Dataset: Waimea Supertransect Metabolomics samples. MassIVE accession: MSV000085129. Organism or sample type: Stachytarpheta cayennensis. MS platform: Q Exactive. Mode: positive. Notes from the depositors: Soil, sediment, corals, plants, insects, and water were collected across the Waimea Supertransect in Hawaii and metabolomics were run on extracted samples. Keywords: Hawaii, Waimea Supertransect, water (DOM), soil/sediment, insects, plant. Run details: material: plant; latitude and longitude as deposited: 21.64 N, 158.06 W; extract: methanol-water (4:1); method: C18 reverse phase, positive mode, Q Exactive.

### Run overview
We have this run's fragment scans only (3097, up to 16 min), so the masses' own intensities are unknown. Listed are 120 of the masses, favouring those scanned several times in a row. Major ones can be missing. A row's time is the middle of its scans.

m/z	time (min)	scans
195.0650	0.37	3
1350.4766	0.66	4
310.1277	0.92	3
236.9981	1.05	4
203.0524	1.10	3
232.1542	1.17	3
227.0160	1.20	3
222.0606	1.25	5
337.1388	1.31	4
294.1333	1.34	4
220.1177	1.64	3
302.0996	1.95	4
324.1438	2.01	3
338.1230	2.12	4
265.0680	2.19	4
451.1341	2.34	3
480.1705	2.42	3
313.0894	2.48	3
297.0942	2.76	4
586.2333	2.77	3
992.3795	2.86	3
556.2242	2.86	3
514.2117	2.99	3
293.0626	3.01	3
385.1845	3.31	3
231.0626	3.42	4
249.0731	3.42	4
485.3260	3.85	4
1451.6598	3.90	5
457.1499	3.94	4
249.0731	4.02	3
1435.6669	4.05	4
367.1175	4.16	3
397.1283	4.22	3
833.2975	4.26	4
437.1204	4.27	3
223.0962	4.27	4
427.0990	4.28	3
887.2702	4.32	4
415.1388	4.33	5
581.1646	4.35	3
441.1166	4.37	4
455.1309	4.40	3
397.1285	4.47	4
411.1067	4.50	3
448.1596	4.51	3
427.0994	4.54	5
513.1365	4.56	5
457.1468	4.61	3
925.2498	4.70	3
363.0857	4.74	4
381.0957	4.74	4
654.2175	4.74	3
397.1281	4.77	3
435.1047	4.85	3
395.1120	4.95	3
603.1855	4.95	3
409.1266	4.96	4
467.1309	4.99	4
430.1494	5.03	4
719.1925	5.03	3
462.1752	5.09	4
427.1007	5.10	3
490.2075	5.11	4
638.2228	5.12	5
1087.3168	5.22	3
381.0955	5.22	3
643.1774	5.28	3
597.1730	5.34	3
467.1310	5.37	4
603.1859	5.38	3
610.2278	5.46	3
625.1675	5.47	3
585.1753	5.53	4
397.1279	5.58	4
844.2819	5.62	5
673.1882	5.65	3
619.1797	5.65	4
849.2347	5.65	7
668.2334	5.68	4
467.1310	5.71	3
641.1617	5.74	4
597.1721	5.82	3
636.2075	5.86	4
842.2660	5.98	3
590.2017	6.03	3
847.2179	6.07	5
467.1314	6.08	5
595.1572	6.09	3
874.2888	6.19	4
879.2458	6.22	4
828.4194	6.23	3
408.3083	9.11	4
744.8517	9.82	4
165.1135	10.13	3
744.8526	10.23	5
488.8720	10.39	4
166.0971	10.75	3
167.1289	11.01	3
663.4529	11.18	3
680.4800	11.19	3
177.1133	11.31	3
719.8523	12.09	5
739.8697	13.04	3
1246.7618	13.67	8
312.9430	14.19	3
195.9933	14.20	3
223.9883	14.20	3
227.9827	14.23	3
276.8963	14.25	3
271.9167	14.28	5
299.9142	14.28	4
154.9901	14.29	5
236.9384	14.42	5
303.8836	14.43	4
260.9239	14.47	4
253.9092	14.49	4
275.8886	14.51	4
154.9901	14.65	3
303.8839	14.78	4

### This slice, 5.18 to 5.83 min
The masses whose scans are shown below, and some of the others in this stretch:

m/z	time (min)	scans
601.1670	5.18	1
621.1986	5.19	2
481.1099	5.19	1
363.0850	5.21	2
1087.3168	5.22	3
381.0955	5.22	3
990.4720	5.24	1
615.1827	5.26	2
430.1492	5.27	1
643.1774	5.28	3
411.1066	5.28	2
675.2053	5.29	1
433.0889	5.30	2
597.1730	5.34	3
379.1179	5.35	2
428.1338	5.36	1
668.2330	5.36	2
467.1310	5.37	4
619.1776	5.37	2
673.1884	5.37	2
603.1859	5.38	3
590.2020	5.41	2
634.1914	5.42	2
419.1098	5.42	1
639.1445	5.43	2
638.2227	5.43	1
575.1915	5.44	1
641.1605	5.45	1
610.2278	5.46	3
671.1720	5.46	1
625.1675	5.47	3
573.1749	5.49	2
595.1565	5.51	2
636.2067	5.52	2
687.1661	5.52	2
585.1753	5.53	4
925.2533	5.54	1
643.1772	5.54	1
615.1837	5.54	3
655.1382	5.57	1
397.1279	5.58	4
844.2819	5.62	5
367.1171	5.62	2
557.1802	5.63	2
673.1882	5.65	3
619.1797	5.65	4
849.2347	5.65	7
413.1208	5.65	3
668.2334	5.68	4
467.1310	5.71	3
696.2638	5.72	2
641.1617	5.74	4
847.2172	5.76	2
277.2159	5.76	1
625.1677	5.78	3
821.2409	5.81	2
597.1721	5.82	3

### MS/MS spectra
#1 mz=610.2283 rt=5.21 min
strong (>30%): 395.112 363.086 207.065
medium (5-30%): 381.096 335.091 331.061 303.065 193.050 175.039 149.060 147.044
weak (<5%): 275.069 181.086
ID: C32H36NO11+; most likely C32H32O11 as [M+NH4]+. No structure assigned.
Fragment ions: 395.112 C22H19O7+; 381.096 C21H17O7+; 363.086 C21H15O6+; 331.061 C20H11O5+; 303.065 C19H11O4+; 207.065 C11H11O4+; 193.050 C10H9O4+; 181.086 C10H13O3+; 175.039 C10H7O3+; 149.060 C9H9O2+; 147.044 C9H7O2+

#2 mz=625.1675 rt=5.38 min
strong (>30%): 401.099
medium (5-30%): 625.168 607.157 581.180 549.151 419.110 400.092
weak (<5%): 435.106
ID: Best ion formula, uncertain: C33H30NaO11+. This ion alone may not settle the call.
Fragment ions: 625.168 C33H30NaO11+ (precursor); 607.157 C33H28NaO10+ loss of H2O; 581.180 C32H30NaO9+ loss of CO2; 435.106 C22H20NaO8+; 419.110 C22H20NaO7+; 401.099 C22H18NaO6+; 400.092 C22H17NaO6+•

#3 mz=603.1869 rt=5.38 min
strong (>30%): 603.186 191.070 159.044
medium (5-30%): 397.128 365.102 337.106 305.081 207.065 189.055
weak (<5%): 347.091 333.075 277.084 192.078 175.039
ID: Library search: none. Ranked ion formulas (unconfirmed): C33H31O11+ 0.34.

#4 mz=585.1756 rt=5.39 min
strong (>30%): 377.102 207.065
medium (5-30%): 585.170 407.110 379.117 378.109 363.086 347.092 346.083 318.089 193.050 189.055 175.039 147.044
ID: Best ion formula, uncertain: C33H29O10+.
Fragment ions: 585.170 C33H29O10+ (precursor); 379.117 C22H19O6+; 378.109 C22H18O6+•; 377.102 C22H17O6+; 363.086 C21H15O6+; 347.092 C21H15O5+; 346.083 C21H14O5+•; 318.089 C20H14O4+•; 207.065 C11H11O4+; 193.050 C10H9O4+; 189.055 C11H9O3+; 175.039 C10H7O3+; 147.044 C9H7O2+

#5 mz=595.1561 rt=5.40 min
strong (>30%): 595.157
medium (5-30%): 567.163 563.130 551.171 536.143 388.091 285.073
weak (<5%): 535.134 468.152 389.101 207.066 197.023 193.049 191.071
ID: C32H28NaO10+; most likely C32H28O10 as [M+Na]+. No structure assigned. This scan alone may not settle the call.
Fragment ions: 595.157 C32H28NaO10+ (precursor); 567.163 C31H28NaO9+ loss of CO; 551.171 C31H28NaO8+ loss of CO2; 536.143 C30H25NaO8+•; 388.091 C21H17NaO6+•; 285.073 C14H14NaO5+; 207.066 C11H11O4+; 193.049 C10H9O4+; 191.071 C11H11O3+

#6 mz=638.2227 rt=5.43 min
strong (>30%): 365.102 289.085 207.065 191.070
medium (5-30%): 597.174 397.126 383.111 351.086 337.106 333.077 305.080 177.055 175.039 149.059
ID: C33H36NO12+; most likely C33H32O12 as [M+NH4]+. No structure assigned.
Fragment ions: 365.102 C21H17O6+; 351.086 C20H15O6+; 337.106 C20H17O5+; 333.077 C20H13O5+; 305.080 C19H13O4+; 207.065 C11H11O4+; 191.070 C11H11O3+; 177.055 C10H9O3+; 175.039 C10H7O3+; 149.059 C9H9O2+

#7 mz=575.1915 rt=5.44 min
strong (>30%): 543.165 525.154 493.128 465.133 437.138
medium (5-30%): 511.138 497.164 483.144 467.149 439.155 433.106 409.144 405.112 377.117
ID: C32H31O10+; most likely C32H30O10 as [M+H]+. No structure assigned.
Fragment ions: 543.165 C31H27O9+ loss of CH4O; 525.154 C31H25O8+; 511.138 C30H23O8+; 493.128 C30H21O7+; 483.144 C29H23O7+ loss of C3H8O3; 467.149 C29H23O6+; 465.133 C29H21O6+; 439.155 C28H23O5+; 437.138 C28H21O5+; 409.144 C27H21O4+; 377.117 C26H17O3+

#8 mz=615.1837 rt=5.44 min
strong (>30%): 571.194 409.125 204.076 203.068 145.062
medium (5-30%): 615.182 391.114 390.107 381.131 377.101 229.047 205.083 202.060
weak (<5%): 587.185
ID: C32H32NaO11+; most likely C32H32O11 as [M+Na]+. No structure assigned.
Fragment ions: 615.182 C32H32NaO11+ (precursor); 571.194 C31H32NaO9+ loss of CO2; 409.125 C21H22NaO7+; 390.107 C21H19NaO6+•; 381.131 C20H22NaO6+; 377.101 C20H18NaO6+; 229.047 C11H10NaO4+; 205.083 C10H14NaO3+; 204.076 C10H13NaO3+•; 203.068 C10H12NaO3+; 145.062 C8H10NaO+

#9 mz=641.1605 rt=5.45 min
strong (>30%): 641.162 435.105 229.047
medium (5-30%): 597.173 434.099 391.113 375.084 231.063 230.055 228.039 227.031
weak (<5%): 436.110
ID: Best ion formula, uncertain: C33H30NaO12+. This ion alone may not settle the call.
Fragment ions: 641.162 C33H30NaO12+ (precursor); 597.173 C32H30NaO10+ loss of CO2; 435.105 C22H20NaO8+; 375.084 C20H16NaO6+; 231.063 C11H12NaO4+; 230.055 C11H11NaO4+•; 229.047 C11H10NaO4+; 228.039 C11H9NaO4+•; 227.031 C11H8NaO4+

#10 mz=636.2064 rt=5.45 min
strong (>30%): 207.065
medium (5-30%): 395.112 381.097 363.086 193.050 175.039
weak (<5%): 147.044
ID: C33H34NO12+; most likely C33H30O12 as [M+NH4]+. No structure assigned.
Fragment ions: 395.112 C22H19O7+; 381.097 C21H17O7+; 363.086 C21H15O6+; 207.065 C11H11O4+; 193.050 C10H9O4+; 175.039 C10H7O3+; 147.044 C9H7O2+

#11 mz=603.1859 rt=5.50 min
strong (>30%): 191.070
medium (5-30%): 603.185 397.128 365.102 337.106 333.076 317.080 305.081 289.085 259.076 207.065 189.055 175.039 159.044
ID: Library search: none. Ranked ion formulas (unconfirmed): C33H31O11+ 0.75. Top candidate: [M+H]+ of C33H30O11. Under C33H31O11+: peaks explained: 397.128 C22H21O7+, 365.102 C21H17O6+, 337.106 C20H17O5+, 333.076 C20H13O5+, 317.080 C20H13O4+, 305.081 C19H13O4+, 289.085 C19H13O3+, 259.076 C18H11O2+, 207.065 C11H11O4+, 191.070 C11H11O3+, 189.055 C11H9O3+, 175.039 C10H7O3+, 159.044 C10H7O2+.

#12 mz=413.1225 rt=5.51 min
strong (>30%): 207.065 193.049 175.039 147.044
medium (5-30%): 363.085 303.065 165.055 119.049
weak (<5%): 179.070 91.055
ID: Best ion formula, uncertain: C22H21O8+.
Fragment ions: 303.065 C19H11O4+; 207.065 C11H11O4+; 193.049 C10H9O4+; 179.070 C10H11O3+; 175.039 C10H7O3+; 165.055 C9H9O3+; 147.044 C9H7O2+; 119.049 C8H7O+; 91.055 C7H7+

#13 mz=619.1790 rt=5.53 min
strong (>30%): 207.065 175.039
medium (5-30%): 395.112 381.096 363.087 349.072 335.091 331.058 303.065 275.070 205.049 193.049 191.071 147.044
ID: Best ion formula, uncertain: C33H31O12+.
Fragment ions: 363.087 C21H15O6+; 349.072 C20H13O6+; 335.091 C20H15O5+; 303.065 C19H11O4+; 207.065 C11H11O4+; 205.049 C11H9O4+; 193.049 C10H9O4+; 191.071 C11H11O3+; 175.039 C10H7O3+; 147.044 C9H7O2+

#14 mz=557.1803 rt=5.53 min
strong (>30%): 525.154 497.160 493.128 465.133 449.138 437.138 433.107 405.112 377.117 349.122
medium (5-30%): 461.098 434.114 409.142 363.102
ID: C32H29O9+; most likely C32H28O9 as [M+H]+. No structure assigned.
Fragment ions: 525.154 C31H25O8+ loss of CH4O; 497.160 C30H25O7+ loss of C2H4O2; 493.128 C30H21O7+; 465.133 C29H21O6+ loss of C3H8O3; 449.138 C29H21O5+; 437.138 C28H21O5+; 405.112 C27H17O4+; 377.117 C26H17O3+; 363.102 C25H15O3+; 349.122 C25H17O2+

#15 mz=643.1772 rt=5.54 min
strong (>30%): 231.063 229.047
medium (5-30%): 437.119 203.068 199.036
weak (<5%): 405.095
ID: C33H32NaO12+; most likely C33H32O12 as [M+Na]+. No structure assigned.
Fragment ions: 437.119 C31H17O3+; 405.095 C21H18NaO7+; 231.063 C11H12NaO4+; 229.047 C11H10NaO4+; 203.068 C10H12NaO3+; 199.036 C10H8NaO3+

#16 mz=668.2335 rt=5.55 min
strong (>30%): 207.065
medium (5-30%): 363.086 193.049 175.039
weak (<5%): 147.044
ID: Best ion formula, uncertain: C34H38NO13+.
Fragment ions: 207.065 C11H11O4+; 193.049 C10H9O4+; 175.039 C10H7O3+; 147.044 C9H7O2+

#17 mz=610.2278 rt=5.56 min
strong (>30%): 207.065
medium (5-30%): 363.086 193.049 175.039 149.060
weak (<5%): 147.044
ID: Best ion formula, uncertain: C32H36NO11+.
Fragment ions: 363.086 C21H15O6+; 207.065 C11H11O4+; 193.049 C10H9O4+; 175.039 C10H7O3+; 149.060 C9H9O2+; 147.044 C9H7O2+

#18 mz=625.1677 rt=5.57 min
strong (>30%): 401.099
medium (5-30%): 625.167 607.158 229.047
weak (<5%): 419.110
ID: Best ion formula, uncertain: C33H30NaO11+. This ion alone may not settle the call.
Fragment ions: 625.167 C33H30NaO11+ (precursor); 607.158 C33H28NaO10+ loss of H2O; 419.110 C22H20NaO7+; 401.099 C22H18NaO6+; 229.047 C11H10NaO4+

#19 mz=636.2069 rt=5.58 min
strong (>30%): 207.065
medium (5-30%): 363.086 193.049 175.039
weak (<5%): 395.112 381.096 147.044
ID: C33H34NO12+; most likely C33H30O12 as [M+NH4]+. No structure assigned.
Fragment ions: 395.112 C22H19O7+; 207.065 C11H11O4+; 193.049 C10H9O4+; 175.039 C10H7O3+; 147.044 C9H7O2+

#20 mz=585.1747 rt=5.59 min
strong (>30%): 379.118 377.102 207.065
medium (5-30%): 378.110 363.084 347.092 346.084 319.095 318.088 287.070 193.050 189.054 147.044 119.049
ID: Best ion formula, uncertain: C33H29O10+.
Fragment ions: 379.118 C22H19O6+; 378.110 C22H18O6+•; 377.102 C22H17O6+; 347.092 C21H15O5+; 346.084 C21H14O5+•; 287.070 C19H11O3+; 207.065 C11H11O4+; 193.050 C10H9O4+; 189.054 C11H9O3+; 147.044 C9H7O2+; 119.049 C8H7O+

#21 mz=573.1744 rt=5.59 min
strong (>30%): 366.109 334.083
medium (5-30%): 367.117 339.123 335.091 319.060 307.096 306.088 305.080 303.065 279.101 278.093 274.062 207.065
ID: Comes out with scan 5, and the two masses fit one molecule, C32H28O10, as [M+Na]+ there and [M+H]+ here. That would make the ion C32H29O10+.
Fragment ions: 367.117 C21H19O6+; 366.109 C21H18O6+•; 339.123 C20H19O5+; 335.091 C20H15O5+; 334.083 C20H14O5+•; 319.060 C19H11O5+; 307.096 C19H15O4+; 306.088 C19H14O4+•; 305.080 C19H13O4+; 279.101 C18H15O3+; 207.065 C11H11O4+

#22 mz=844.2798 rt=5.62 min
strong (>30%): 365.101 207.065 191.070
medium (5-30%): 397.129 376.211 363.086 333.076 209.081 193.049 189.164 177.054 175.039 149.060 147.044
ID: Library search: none. No formula scored well.

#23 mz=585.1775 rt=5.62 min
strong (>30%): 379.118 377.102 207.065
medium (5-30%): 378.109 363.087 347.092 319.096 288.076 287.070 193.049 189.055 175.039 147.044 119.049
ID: Best ion formula, uncertain: C33H29O10+.
Fragment ions: 379.118 C22H19O6+; 377.102 C22H17O6+; 363.087 C21H15O6+; 347.092 C21H15O5+; 319.096 C20H15O4+; 287.070 C19H11O3+; 207.065 C11H11O4+; 193.049 C10H9O4+; 189.055 C11H9O3+; 175.039 C10H7O3+; 147.044 C9H7O2+; 119.049 C8H7O+

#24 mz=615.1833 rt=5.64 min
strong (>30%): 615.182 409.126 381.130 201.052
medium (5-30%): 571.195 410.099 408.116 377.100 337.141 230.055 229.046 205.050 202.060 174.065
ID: Best ion formula, uncertain: C32H32NaO11+. This scan alone may not settle the call.
Fragment ions: 615.182 C32H32NaO11+ (precursor); 571.195 C31H32NaO9+ loss of CO2; 409.126 C21H22NaO7+; 381.130 C20H22NaO6+; 377.100 C20H18NaO6+; 337.141 C19H22NaO4+; 230.055 C11H11NaO4+•; 205.050 C11H9O4+; 202.060 C10H11NaO3+•; 201.052 C10H10NaO3+

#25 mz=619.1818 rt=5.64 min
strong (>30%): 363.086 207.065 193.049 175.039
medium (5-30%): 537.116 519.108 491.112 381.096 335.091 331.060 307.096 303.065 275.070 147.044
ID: Best ion formula, uncertain: C33H31O12+.
Fragment ions: 519.108 C31H19O8+; 491.112 C30H19O7+; 381.096 C21H17O7+; 363.086 C21H15O6+; 335.091 C20H15O5+; 331.060 C20H11O5+; 307.096 C19H15O4+; 303.065 C19H11O4+; 275.070 C18H11O3+; 207.065 C11H11O4+; 193.049 C10H9O4+; 175.039 C10H7O3+; 147.044 C9H7O2+

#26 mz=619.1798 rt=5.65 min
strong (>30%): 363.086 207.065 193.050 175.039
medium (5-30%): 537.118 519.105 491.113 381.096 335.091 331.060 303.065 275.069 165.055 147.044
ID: Best ion formula, uncertain: C33H31O12+.
Fragment ions: 537.118 C31H21O9+; 491.113 C30H19O7+; 381.096 C21H17O7+; 363.086 C21H15O6+; 335.091 C20H15O5+; 331.060 C20H11O5+; 303.065 C19H11O4+; 207.065 C11H11O4+; 193.050 C10H9O4+; 175.039 C10H7O3+; 165.055 C9H9O3+; 147.044 C9H7O2+

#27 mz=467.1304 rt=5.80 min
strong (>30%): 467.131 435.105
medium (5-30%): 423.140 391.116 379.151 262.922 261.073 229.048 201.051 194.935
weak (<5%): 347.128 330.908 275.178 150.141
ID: Ion formula C23H24NaO9+; adduct and structure open. Possibly formed in the source.
Fragment ions: 467.131 C23H24NaO9+ (precursor); 435.105 C22H20NaO8+ loss of CH4O; 391.116 C21H20NaO6+ loss of C2H4O3; 379.151 C21H24NaO5+ loss of C2O4; 347.128 C22H19O4+; 261.073 C12H14NaO5+; 229.048 C11H10NaO4+

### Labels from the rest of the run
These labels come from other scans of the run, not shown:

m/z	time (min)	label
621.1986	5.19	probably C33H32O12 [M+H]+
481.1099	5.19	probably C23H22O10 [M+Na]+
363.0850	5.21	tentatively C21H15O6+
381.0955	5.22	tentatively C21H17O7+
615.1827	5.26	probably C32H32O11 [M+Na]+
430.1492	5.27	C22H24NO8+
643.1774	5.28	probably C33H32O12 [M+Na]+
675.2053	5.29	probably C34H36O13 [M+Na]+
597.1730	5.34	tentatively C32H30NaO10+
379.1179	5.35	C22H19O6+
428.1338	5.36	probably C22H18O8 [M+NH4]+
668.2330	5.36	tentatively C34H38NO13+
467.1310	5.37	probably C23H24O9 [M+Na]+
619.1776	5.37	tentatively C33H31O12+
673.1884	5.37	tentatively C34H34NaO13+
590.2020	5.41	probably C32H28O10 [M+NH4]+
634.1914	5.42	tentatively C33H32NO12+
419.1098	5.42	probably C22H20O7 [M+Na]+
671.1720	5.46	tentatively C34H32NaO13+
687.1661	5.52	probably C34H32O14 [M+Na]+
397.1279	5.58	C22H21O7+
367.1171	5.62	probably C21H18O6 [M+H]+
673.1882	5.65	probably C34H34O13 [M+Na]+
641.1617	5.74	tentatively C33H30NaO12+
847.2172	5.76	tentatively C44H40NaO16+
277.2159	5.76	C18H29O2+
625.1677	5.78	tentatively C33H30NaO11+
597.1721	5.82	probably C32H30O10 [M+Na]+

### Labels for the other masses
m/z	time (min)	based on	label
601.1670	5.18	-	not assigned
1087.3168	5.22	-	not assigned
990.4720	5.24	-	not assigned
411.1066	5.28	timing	probably [M+H]+ of the molecule that gives 428.1338 (C22H18O8)
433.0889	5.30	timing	probably [M+Na]+ of the molecule that gives 428.1338 (C22H18O8)
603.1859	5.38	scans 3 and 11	not assigned
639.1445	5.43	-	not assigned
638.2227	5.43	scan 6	probably C33H32O12 [M+NH4]+
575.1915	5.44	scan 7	probably C32H30O10 [M+H]+
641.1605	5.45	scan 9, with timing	probably [M+Na]+ of the molecule that gives 636.2067 (C33H30O12)
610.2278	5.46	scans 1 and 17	probably C32H32O11 [M+NH4]+
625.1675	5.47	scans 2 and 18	tentatively C33H30NaO11+
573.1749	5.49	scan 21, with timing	probably [M+H]+ of the molecule that gives 595.1565 (C32H28O10)
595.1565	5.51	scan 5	probably C32H28O10 [M+Na]+
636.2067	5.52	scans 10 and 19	probably C33H30O12 [M+NH4]+
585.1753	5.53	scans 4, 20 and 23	tentatively C33H29O10+
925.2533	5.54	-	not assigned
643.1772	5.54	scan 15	probably C33H32O12 [M+Na]+
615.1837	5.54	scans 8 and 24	probably C32H32O11 [M+Na]+
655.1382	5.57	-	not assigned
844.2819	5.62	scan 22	not assigned
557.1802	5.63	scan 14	probably C32H28O9 [M+H]+
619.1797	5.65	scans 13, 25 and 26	tentatively C33H31O12+
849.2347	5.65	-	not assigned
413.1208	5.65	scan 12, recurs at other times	tentatively C22H21O8+ (perhaps background, or a peak's tail)
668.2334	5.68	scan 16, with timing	probably [M+NH4]+ of the molecule that gives 673.1882 (C34H34O13)
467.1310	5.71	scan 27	C23H24NaO9+
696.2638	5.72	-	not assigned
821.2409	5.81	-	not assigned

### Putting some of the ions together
- At 5.36 min, 3 masses probably come from one molecule, C22H18O8: 428.1338 [M+NH4]+, 411.1066 [M+H]+ and 433.0889 [M+Na]+.
- At 5.51 min, 2 masses probably come from one molecule, C32H28O10: 595.1565 [M+Na]+ and 573.1749 [M+H]+.
- At 5.52 min, 2 masses probably come from one molecule, C33H30O12: 636.2067 [M+NH4]+ and 641.1605 [M+Na]+.
- At 5.65 min, 2 masses probably come from one molecule, C34H34O13: 673.1882 [M+Na]+ and 668.2334 [M+NH4]+.